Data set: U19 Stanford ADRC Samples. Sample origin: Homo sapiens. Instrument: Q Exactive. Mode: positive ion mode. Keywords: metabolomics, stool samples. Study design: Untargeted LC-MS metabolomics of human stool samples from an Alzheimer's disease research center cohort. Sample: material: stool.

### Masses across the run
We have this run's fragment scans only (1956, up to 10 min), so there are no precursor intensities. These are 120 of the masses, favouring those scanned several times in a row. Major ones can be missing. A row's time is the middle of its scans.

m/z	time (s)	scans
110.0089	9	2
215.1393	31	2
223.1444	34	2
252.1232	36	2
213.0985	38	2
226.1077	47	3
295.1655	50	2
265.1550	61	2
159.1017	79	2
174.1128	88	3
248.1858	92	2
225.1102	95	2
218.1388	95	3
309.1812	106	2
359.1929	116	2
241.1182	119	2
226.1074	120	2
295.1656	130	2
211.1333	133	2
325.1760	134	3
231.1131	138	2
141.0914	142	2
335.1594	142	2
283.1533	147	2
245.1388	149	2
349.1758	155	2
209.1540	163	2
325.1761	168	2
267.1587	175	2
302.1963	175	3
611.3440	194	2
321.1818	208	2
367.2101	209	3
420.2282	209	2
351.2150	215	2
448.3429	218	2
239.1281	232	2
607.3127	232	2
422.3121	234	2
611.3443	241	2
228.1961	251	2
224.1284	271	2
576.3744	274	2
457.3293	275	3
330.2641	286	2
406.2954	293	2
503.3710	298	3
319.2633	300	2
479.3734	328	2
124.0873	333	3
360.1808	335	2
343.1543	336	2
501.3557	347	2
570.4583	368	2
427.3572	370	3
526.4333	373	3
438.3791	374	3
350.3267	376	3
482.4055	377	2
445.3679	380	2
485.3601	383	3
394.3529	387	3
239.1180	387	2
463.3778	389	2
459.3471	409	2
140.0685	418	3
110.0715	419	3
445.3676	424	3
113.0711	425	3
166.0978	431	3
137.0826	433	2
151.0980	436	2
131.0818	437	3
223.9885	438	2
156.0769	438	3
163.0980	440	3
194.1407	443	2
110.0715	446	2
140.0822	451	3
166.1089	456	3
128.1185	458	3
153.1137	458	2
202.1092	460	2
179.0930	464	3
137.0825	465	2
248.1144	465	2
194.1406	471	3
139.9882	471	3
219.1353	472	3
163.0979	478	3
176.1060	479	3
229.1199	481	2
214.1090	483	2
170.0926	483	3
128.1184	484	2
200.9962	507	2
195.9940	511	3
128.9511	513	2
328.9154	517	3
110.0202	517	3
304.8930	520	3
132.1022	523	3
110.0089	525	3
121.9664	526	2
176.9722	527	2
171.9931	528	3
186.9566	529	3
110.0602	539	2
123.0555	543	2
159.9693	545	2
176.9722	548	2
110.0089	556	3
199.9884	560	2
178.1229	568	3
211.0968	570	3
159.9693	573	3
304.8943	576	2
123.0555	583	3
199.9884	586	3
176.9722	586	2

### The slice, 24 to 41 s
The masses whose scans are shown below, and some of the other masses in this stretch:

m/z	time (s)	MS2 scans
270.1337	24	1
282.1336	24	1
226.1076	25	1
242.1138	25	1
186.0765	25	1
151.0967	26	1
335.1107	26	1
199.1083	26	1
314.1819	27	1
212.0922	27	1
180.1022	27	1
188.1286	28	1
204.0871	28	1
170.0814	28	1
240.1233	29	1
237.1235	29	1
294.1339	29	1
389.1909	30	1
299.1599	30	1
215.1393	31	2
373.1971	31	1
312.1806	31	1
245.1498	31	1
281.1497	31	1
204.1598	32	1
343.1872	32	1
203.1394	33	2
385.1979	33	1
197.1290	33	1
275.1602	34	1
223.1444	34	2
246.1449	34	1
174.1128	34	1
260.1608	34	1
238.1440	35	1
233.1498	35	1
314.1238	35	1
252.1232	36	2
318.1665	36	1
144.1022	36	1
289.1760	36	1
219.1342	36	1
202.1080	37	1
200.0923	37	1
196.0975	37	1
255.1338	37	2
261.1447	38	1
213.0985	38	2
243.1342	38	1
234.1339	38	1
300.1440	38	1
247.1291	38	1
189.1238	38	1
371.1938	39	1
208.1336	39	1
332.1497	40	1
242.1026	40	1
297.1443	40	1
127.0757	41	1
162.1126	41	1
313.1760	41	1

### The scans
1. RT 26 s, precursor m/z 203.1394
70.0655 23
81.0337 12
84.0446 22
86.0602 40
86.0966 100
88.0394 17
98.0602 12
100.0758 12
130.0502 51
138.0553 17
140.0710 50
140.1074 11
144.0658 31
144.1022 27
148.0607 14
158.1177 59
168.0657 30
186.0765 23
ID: C9H19N2O3+; most likely C9H18N2O3 as [M+H]+. No structure assigned. Class: Carboxylic acids and derivatives.
Fragment ions: 70.0655 C4H8N+; 81.0337 C5H5O+; 84.0446 C4H6NO+; 86.0602 C4H8NO+; 86.0966 C5H12N+; 88.0394 C3H6NO2+; 98.0602 C5H8NO+; 100.0758 C5H10NO+; 130.0502 C5H8NO3+; 140.0710 C7H10NO2+; 140.1074 C8H14NO+; 144.0658 C6H10NO3+; 144.1022 C7H14NO2+; 158.1177 C8H16NO2+

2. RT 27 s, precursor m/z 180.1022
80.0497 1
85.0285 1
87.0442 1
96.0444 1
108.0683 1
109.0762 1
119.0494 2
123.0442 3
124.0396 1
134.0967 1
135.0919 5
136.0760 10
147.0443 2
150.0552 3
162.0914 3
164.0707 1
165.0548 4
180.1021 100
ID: C10H14NO2+; most likely C10H13NO2 as [M+H]+. No structure assigned.
Fragment ions: 80.0497 C5H6N+; 85.0285 C4H5O2+; 87.0442 C4H7O2+; 96.0444 C5H6NO+; 119.0494 C8H7O+; 123.0442 C7H7O2+; 124.0396 C6H6NO2+; 134.0967 C9H12N+; 136.0760 C8H10NO+; 150.0552 C8H8NO2+; 162.0914 C10H12NO+; 164.0707 C9H10NO2+; 180.1021 C10H14NO2+ (precursor)
Candidates for C10H13NO2 [M+H]+, with the chance of each: fusaric acid, CCCCc1ccc(C(=O)O)nc1: 10%; not listed: 90%

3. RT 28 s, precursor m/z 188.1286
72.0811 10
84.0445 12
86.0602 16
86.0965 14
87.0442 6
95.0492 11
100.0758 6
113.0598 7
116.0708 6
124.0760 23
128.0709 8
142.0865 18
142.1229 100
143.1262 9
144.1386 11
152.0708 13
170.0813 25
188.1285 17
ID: Level 3: related to the [M+H]+ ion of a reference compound, CCC=CC(=O)NC(C(=O)O)C(C)C, with -C (-12.0000 Da). (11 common, 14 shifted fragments) Likely C9H17NO3, observed as [M+H]+. The formula is firmer than the structure.
Fragment ions: 72.0811 C4H10N+; 84.0445 C4H6NO+; 86.0602 C4H8NO+; 86.0965 C5H12N+; 100.0758 C5H10NO+; 116.0708 C5H10NO2+; 124.0760 C7H10NO+; 128.0709 C6H10NO2+; 142.0865 C7H12NO2+; 142.1229 C8H16NO+; 188.1285 C9H18NO3+ (precursor)

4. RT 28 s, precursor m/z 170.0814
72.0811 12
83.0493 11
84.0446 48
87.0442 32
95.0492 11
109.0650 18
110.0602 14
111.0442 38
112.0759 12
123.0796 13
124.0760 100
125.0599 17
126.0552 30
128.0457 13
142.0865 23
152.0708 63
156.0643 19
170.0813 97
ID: Ion formula C8H12NO3+; adduct and structure open.
Fragment ions: 72.0811 C4H10N+; 83.0493 C5H7O+; 84.0446 C4H6NO+; 87.0442 C4H7O2+; 95.0492 C6H7O+; 109.0650 C7H9O+; 110.0602 C6H8NO+; 111.0442 C6H7O2+; 112.0759 C6H10NO+; 124.0760 C7H10NO+; 125.0599 C7H9O2+; 126.0552 C6H8NO2+; 142.0865 C7H12NO2+; 152.0708 C8H10NO2+; 170.0813 C8H12NO3+ (precursor)

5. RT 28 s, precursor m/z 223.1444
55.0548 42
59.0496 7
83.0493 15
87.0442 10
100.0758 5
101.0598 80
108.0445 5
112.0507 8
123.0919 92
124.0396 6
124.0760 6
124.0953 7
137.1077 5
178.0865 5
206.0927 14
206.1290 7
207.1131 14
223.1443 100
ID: Ion formula C12H19N2O2+; adduct and structure open.
Fragment ions: 55.0548 C4H7+; 59.0496 C3H7O+; 83.0493 C5H7O+; 87.0442 C4H7O2+; 100.0758 C5H10NO+; 101.0598 C5H9O2+; 108.0445 C6H6NO+; 123.0919 C7H11N2+; 124.0396 C6H6NO2+; 124.0760 C7H10NO+; 137.1077 C8H13N2+; 178.0865 C10H12NO2+; 207.1131 C11H15N2O2+; 223.1443 C12H19N2O2+ (precursor)

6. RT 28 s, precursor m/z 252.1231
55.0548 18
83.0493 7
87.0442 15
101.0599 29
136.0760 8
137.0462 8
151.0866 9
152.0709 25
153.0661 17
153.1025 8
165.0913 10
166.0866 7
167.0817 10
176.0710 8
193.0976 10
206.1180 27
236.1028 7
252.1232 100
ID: Ion formula C13H18NO4+; adduct and structure open.
Fragment ions: 55.0548 C4H7+; 83.0493 C5H7O+; 87.0442 C4H7O2+; 101.0599 C5H9O2+; 136.0760 C8H10NO+; 152.0709 C8H10NO2+; 165.0913 C10H13O2+; 166.0866 C9H12NO2+; 176.0710 C10H10NO2+; 206.1180 C12H16NO2+; 252.1232 C13H18NO4+ (precursor)

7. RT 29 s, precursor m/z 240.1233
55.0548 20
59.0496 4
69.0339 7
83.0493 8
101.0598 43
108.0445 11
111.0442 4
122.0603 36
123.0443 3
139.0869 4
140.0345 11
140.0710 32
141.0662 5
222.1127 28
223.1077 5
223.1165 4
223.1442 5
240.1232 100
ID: Ion formula C12H18NO4+; adduct and structure open.
Fragment ions: 55.0548 C4H7+; 59.0496 C3H7O+; 69.0339 C4H5O+; 83.0493 C5H7O+; 101.0598 C5H9O2+; 108.0445 C6H6NO+; 111.0442 C6H7O2+; 122.0603 C7H8NO+; 123.0443 C7H7O2+; 140.0345 C6H6NO3+; 140.0710 C7H10NO2+; 222.1127 C12H16NO3+; 240.1232 C12H18NO4+ (precursor)

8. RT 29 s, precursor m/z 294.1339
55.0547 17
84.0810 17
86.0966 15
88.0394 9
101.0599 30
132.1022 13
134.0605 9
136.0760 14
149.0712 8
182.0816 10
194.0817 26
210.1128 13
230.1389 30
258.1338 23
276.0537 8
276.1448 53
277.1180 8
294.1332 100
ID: Ion formula probably C15H20NO5+.
Fragment ions: 55.0547 C4H7+; 84.0810 C5H10N+; 86.0966 C5H12N+; 88.0394 C3H6NO2+; 101.0599 C5H9O2+; 132.1022 C6H14NO2+; 134.0605 C8H8NO+; 136.0760 C8H10NO+; 182.0816 C9H12NO3+; 194.0817 C10H12NO3+; 210.1128 C11H16NO3+; 294.1332 C15H20NO5+ (precursor)

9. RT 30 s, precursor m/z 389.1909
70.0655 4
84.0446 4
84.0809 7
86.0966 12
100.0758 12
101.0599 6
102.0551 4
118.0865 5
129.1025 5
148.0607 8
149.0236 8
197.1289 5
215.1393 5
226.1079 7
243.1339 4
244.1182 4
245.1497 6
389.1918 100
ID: Precursor loses C6H10O4 to 243.1339. Fragments with one fitting formula: 148.0607 C5H10NO4+, 129.1025 C6H13N2O+, 118.0865 C5H12NO2+, 102.0551 C4H8NO2+, 101.0599 C5H9O2+, 100.0758 C5H10NO+, 86.0966 C5H12N+, 84.0809 C5H10N+, 84.0446 C4H6NO+, 70.0655 C4H8N+. No confident formula. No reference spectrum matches.

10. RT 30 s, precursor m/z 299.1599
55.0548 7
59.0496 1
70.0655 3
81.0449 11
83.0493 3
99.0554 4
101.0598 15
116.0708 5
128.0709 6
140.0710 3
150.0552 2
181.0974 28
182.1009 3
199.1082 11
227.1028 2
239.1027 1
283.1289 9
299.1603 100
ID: Ion formula probably C14H23N2O5+. This ion alone may not settle the call.
Fragment ions: 55.0548 C4H7+; 59.0496 C3H7O+; 70.0655 C4H8N+; 81.0449 C4H5N2+; 99.0554 C4H7N2O+; 101.0598 C5H9O2+; 116.0708 C5H10NO2+; 128.0709 C6H10NO2+; 140.0710 C7H10NO2+; 150.0552 C8H8NO2+; 181.0974 C9H13N2O2+; 199.1082 C9H15N2O3+; 227.1028 C10H15N2O4+; 239.1027 C11H15N2O4+; 283.1289 C13H19N2O5+; 299.1603 C14H23N2O5+ (precursor)

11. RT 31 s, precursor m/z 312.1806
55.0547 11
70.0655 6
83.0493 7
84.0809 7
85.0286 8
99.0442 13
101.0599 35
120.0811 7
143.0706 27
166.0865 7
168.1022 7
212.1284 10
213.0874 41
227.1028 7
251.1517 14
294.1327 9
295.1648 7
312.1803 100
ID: Ion formula probably C16H26NO5+.
Fragment ions: 55.0547 C4H7+; 70.0655 C4H8N+; 83.0493 C5H7O+; 84.0809 C5H10N+; 85.0286 C4H5O2+; 99.0442 C5H7O2+; 101.0599 C5H9O2+; 120.0811 C8H10N+; 143.0706 C7H11O3+; 166.0865 C9H12NO2+; 168.1022 C9H14NO2+; 212.1284 C11H18NO3+; 251.1517 C14H21NO3+•; 312.1803 C16H26NO5+ (precursor)

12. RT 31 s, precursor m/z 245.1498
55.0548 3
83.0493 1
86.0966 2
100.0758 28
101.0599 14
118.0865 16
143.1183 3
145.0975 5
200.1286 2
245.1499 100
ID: Ion formula C11H21N2O4+; adduct and structure open.
Fragment ions: 55.0548 C4H7+; 83.0493 C5H7O+; 86.0966 C5H12N+; 100.0758 C5H10NO+; 101.0599 C5H9O2+; 118.0865 C5H12NO2+; 143.1183 C7H15N2O+; 145.0975 C6H13N2O2+; 200.1286 C10H18NO3+; 245.1499 C11H21N2O4+ (precursor)

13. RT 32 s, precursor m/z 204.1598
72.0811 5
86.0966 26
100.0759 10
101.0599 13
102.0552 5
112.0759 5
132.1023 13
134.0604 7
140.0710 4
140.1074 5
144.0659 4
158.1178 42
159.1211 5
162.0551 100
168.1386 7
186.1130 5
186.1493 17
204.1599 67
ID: C10H22NO3+; most likely C10H21NO3 as [M+H]+. No structure assigned. A better scan would help confirm this.
Fragment ions: 72.0811 C4H10N+; 86.0966 C5H12N+; 100.0759 C5H10NO+; 101.0599 C5H9O2+; 102.0552 C4H8NO2+; 112.0759 C6H10NO+; 132.1023 C6H14NO2+; 140.1074 C8H14NO+; 158.1178 C8H16NO2+; 168.1386 C10H18NO+; 186.1493 C10H20NO2+; 204.1599 C10H22NO3+ (precursor)

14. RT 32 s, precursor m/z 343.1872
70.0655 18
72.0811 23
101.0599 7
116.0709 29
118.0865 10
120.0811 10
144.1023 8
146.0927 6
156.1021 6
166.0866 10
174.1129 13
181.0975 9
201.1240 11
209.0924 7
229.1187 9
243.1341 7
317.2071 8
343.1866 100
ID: Ion formula probably C16H27N2O6+. A better scan would help confirm this.
Fragment ions: 70.0655 C4H8N+; 72.0811 C4H10N+; 101.0599 C5H9O2+; 116.0709 C5H10NO2+; 118.0865 C5H12NO2+; 120.0811 C8H10N+; 144.1023 C7H14NO2+; 156.1021 C8H14NO2+; 166.0866 C9H12NO2+; 174.1129 C8H16NO3+; 181.0975 C9H13N2O2+; 201.1240 C9H17N2O3+; 209.0924 C10H13N2O3+; 229.1187 C10H17N2O4+; 243.1341 C11H19N2O4+; 343.1866 C16H27N2O6+ (precursor)

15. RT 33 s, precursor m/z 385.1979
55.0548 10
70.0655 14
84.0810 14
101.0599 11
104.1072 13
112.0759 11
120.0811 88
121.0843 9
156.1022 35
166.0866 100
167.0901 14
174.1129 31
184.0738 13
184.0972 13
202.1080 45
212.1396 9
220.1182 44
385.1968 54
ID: Fragments with one fitting formula: 174.1129 C8H16NO3+, 156.1022 C8H14NO2+, 120.0811 C8H10N+, 112.0759 C6H10NO+, 104.1072 C5H14NO+, 101.0599 C5H9O2+, 84.0810 C5H10N+, 70.0655 C4H8N+, 55.0548 C4H7+. Tentative formulas, best first: C18H29N2O7+, score 0.24. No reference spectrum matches.

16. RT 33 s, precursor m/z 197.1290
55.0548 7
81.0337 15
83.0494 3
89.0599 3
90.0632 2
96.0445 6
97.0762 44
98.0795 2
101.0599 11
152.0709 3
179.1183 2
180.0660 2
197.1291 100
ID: Ion formula probably C10H17N2O2+.
Fragment ions: 55.0548 C4H7+; 81.0337 C5H5O+; 83.0494 C5H7O+; 96.0445 C5H6NO+; 97.0762 C5H9N2+; 101.0599 C5H9O2+; 152.0709 C8H10NO2+; 179.1183 C10H15N2O+; 197.1291 C10H17N2O2+ (precursor)

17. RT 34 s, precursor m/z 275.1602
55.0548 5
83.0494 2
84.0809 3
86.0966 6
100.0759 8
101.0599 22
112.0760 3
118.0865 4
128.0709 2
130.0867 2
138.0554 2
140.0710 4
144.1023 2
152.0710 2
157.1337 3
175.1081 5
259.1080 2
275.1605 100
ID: Ion formula C12H23N2O5+; adduct and structure open.
Fragment ions: 55.0548 C4H7+; 83.0494 C5H7O+; 84.0809 C5H10N+; 86.0966 C5H12N+; 100.0759 C5H10NO+; 101.0599 C5H9O2+; 112.0760 C6H10NO+; 118.0865 C5H12NO2+; 128.0709 C6H10NO2+; 130.0867 C6H12NO2+; 138.0554 C7H8NO2+; 140.0710 C7H10NO2+; 144.1023 C7H14NO2+; 157.1337 C8H17N2O+; 175.1081 C7H15N2O3+; 275.1605 C12H23N2O5+ (precursor)

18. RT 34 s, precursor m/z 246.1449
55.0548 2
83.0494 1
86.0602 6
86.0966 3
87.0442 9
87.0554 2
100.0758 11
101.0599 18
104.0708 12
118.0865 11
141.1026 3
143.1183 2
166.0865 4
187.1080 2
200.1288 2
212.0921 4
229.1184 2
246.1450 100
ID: C10H20N3O4+; most likely C10H19N3O4 as [M+H]+. No structure assigned. Class: Carboxylic acids and derivatives.
Fragment ions: 55.0548 C4H7+; 83.0494 C5H7O+; 86.0602 C4H8NO+; 86.0966 C5H12N+; 87.0442 C4H7O2+; 87.0554 C3H7N2O+; 100.0758 C5H10NO+; 101.0599 C5H9O2+; 104.0708 C4H10NO2+; 118.0865 C5H12NO2+; 141.1026 C7H13N2O+; 143.1183 C7H15N2O+; 166.0865 C9H12NO2+; 187.1080 C8H15N2O3+; 229.1184 C10H17N2O4+; 246.1450 C10H20N3O4+ (precursor)
Candidates for C10H19N3O4 [M+H]+, with the chance of each: Asparaginyl-Isoleucine, CCC(C)C(NC(=O)C(N)CC(N)=O)C(=O)O: 6%; Asn-Leu, CC(C)CC(NC(=O)C(N)CC(N)=O)C(=O)O: 5%; not listed: 89%

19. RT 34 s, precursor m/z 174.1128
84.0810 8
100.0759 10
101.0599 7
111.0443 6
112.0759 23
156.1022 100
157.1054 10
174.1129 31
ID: Ion formula C8H16NO3+; adduct and structure open.
Fragment ions: 84.0810 C5H10N+; 100.0759 C5H10NO+; 101.0599 C5H9O2+; 111.0443 C6H7O2+; 112.0759 C6H10NO+; 156.1022 C8H14NO2+; 174.1129 C8H16NO3+ (precursor)

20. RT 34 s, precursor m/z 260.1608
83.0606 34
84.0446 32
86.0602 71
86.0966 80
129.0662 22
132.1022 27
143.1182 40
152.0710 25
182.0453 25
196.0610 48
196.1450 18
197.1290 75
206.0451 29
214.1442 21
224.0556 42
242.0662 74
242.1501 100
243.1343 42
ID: C11H22N3O4+; most likely C11H21N3O4 as [M+H]+. No structure assigned. Class: Carboxylic acids and derivatives.
Fragment ions: 83.0606 C4H7N2+; 84.0446 C4H6NO+; 86.0602 C4H8NO+; 86.0966 C5H12N+; 129.0662 C5H9N2O2+; 132.1022 C6H14NO2+; 143.1182 C7H15N2O+; 152.0710 C8H10NO2+; 196.1450 C10H18N3O+; 197.1290 C10H17N2O2+; 242.1501 C11H20N3O3+; 243.1343 C11H19N2O4+

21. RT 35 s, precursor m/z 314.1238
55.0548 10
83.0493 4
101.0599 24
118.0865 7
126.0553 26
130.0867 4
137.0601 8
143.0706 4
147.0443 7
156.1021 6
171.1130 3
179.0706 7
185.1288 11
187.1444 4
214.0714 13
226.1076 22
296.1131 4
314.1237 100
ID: Ion formula C14H20NO7+; adduct and structure open.
Fragment ions: 55.0548 C4H7+; 83.0493 C5H7O+; 101.0599 C5H9O2+; 118.0865 C5H12NO2+; 126.0553 C6H8NO2+; 130.0867 C6H12NO2+; 137.0601 C8H9O2+; 143.0706 C7H11O3+; 147.0443 C9H7O2+; 156.1021 C8H14NO2+; 179.0706 C10H11O3+; 214.0714 C9H12NO5+; 226.1076 C11H16NO4+; 296.1131 C14H18NO6+; 314.1237 C14H20NO7+ (precursor)

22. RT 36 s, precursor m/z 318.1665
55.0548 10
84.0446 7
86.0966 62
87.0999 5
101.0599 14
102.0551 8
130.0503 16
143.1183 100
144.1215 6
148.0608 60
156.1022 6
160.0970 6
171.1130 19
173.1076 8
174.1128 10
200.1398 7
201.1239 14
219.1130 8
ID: C13H24N3O6+; most likely C13H23N3O6 as [M+H]+. No structure assigned.
Fragment ions: 55.0548 C4H7+; 84.0446 C4H6NO+; 86.0966 C5H12N+; 101.0599 C5H9O2+; 102.0551 C4H8NO2+; 130.0503 C5H8NO3+; 143.1183 C7H15N2O+; 148.0608 C5H10NO4+; 156.1022 C8H14NO2+; 160.0970 C7H14NO3+; 171.1130 C8H15N2O2+; 173.1076 C11H13N2+; 174.1128 C8H16NO3+; 200.1398 C9H18N3O2+; 201.1239 C9H17N2O3+; 219.1130 C12H15N2O2+

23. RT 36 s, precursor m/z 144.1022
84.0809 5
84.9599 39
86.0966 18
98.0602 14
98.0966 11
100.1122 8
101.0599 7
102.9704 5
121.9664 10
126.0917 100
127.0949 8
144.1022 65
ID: Ion formula C7H14NO2+; adduct and structure open.
Fragment ions: 84.0809 C5H10N+; 86.0966 C5H12N+; 98.0602 C5H8NO+; 98.0966 C6H12N+; 100.1122 C6H14N+; 101.0599 C5H9O2+; 126.0917 C7H12NO+; 144.1022 C7H14NO2+ (precursor)

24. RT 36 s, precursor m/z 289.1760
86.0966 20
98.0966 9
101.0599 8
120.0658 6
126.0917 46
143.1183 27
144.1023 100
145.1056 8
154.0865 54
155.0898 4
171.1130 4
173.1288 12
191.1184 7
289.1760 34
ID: C13H25N2O5+; most likely C13H24N2O5 as [M+H]+. No structure assigned. Class: Carboxylic acids and derivatives.
Fragment ions: 86.0966 C5H12N+; 98.0966 C6H12N+; 101.0599 C5H9O2+; 120.0658 C4H10NO3+; 126.0917 C7H12NO+; 143.1183 C7H15N2O+; 144.1023 C7H14NO2+; 154.0865 C8H12NO2+; 171.1130 C8H15N2O2+; 173.1288 C8H17N2O2+; 191.1184 C11H15N2O+; 289.1760 C13H25N2O5+ (precursor)

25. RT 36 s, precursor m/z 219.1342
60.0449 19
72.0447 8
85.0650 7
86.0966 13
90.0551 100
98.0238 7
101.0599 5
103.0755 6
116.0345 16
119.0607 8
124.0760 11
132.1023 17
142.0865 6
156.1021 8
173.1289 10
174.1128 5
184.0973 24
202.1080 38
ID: C9H19N2O4+; most likely C9H18N2O4 as [M+H]+. No structure assigned. Class: Carboxylic acids and derivatives.
Fragment ions: 60.0449 C2H6NO+; 72.0447 C3H6NO+; 85.0650 C5H9O+; 86.0966 C5H12N+; 90.0551 C3H8NO2+; 98.0238 C4H4NO2+; 101.0599 C5H9O2+; 103.0755 C5H11O2+; 116.0345 C4H6NO3+; 119.0607 C7H7N2+; 124.0760 C7H10NO+; 132.1023 C6H14NO2+; 142.0865 C7H12NO2+; 156.1021 C8H14NO2+; 173.1289 C8H17N2O2+; 174.1128 C8H16NO3+; 184.0973 C9H14NO3+; 202.1080 C9H16NO4+
Candidates for C9H18N2O4 [M+H]+, with the chance of each: Pantothenamide, CC(C)(CO)C(O)C(=O)NCCC(N)=O: 47%; CC(C)(CN)C(O)C(=O)NCCC(=O)O: 4%; not listed: 49%

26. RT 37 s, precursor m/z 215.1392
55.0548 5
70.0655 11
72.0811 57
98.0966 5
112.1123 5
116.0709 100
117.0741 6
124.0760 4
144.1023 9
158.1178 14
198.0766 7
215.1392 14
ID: Formula C10H18N2O3, ion [M+H]+. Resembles Valylproline (N1(C(=O)C(N)C(C)C)CCCC1C(=O)O) but not peak for peak; possibly an isomer. Belongs to Organic acids and derivatives > Carboxylic acids and derivatives.
Fragment ions: 55.0548 C4H7+; 70.0655 C4H8N+; 72.0811 C4H10N+; 116.0709 C5H10NO2+; 215.1392 C10H19N2O3+ (precursor)

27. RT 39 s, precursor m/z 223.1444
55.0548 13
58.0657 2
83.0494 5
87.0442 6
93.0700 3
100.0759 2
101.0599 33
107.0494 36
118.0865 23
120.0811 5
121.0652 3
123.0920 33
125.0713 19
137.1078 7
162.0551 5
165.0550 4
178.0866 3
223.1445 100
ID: Ion formula probably C12H19N2O2+.
Fragment ions: 55.0548 C4H7+; 58.0657 C3H8N+; 83.0494 C5H7O+; 87.0442 C4H7O2+; 93.0700 C7H9+; 100.0759 C5H10NO+; 101.0599 C5H9O2+; 107.0494 C7H7O+; 118.0865 C5H12NO2+; 120.0811 C8H10N+; 121.0652 C8H9O+; 123.0920 C7H11N2+; 125.0713 C6H9N2O+; 137.1078 C8H13N2+; 178.0866 C10H12NO2+; 223.1445 C12H19N2O2+ (precursor)

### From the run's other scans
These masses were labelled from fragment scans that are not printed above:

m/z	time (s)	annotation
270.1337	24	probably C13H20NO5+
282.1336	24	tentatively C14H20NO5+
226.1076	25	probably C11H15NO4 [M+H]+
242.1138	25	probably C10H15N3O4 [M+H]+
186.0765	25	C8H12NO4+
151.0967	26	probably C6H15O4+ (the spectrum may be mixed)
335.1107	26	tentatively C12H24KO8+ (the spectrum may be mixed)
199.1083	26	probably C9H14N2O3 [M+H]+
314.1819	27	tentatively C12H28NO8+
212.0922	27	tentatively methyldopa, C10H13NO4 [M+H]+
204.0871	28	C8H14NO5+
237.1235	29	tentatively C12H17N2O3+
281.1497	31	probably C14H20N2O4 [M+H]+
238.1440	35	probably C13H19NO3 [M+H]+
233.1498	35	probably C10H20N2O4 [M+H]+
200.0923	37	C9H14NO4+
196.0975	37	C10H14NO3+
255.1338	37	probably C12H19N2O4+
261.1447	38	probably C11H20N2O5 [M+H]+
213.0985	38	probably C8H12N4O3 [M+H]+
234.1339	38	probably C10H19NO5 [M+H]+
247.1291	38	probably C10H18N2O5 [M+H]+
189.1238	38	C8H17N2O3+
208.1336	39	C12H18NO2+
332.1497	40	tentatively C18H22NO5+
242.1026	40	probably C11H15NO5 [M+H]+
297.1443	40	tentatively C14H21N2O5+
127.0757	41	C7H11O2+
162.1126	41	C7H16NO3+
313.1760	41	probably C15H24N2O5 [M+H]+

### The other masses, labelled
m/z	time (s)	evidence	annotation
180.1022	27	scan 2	probably C10H13NO2 [M+H]+
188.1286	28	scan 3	probably C9H17NO3 [M+H]+
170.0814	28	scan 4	C8H12NO3+
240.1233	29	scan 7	C12H18NO4+
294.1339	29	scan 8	tentatively C15H20NO5+
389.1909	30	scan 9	no label
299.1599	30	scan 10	tentatively C14H23N2O5+
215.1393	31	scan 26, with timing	tentatively Valylproline or an isomer, C10H18N2O3 [M+H]+, though it may just be [M+H-H2O]+ of the molecule that gives 233.1498 (C10H20N2O4)
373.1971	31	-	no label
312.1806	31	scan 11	tentatively C16H26NO5+
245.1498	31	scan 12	C11H21N2O4+
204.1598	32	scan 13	probably C10H21NO3 [M+H]+
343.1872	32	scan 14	tentatively C16H27N2O6+
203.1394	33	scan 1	probably C9H18N2O3 [M+H]+
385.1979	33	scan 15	no label
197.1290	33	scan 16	tentatively C10H17N2O2+
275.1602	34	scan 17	C12H23N2O5+
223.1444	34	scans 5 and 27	C12H19N2O2+
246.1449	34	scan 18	probably C10H19N3O4 [M+H]+
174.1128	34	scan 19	C8H16NO3+
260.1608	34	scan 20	probably C11H21N3O4 [M+H]+
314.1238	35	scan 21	C14H20NO7+
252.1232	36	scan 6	C13H18NO4+
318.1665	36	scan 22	probably C13H23N3O6 [M+H]+
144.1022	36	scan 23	C7H14NO2+
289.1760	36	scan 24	probably C13H24N2O5 [M+H]+
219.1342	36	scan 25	probably C9H18N2O4 [M+H]+
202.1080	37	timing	probably [M+H-NH3]+ of the molecule that gives 219.1342 (C9H18N2O4)
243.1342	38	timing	probably [M+H-NH3]+ of the molecule that gives 260.1608 (C11H21N3O4)
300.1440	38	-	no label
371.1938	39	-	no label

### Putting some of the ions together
- At 34 s, 2 masses probably come from one molecule, C11H21N3O4: 260.1608 [M+H]+ and 243.1342 [M+H-NH3]+.
- At 36 s, 2 masses probably come from one molecule, C9H18N2O4: 219.1342 [M+H]+ and 202.1080 [M+H-NH3]+.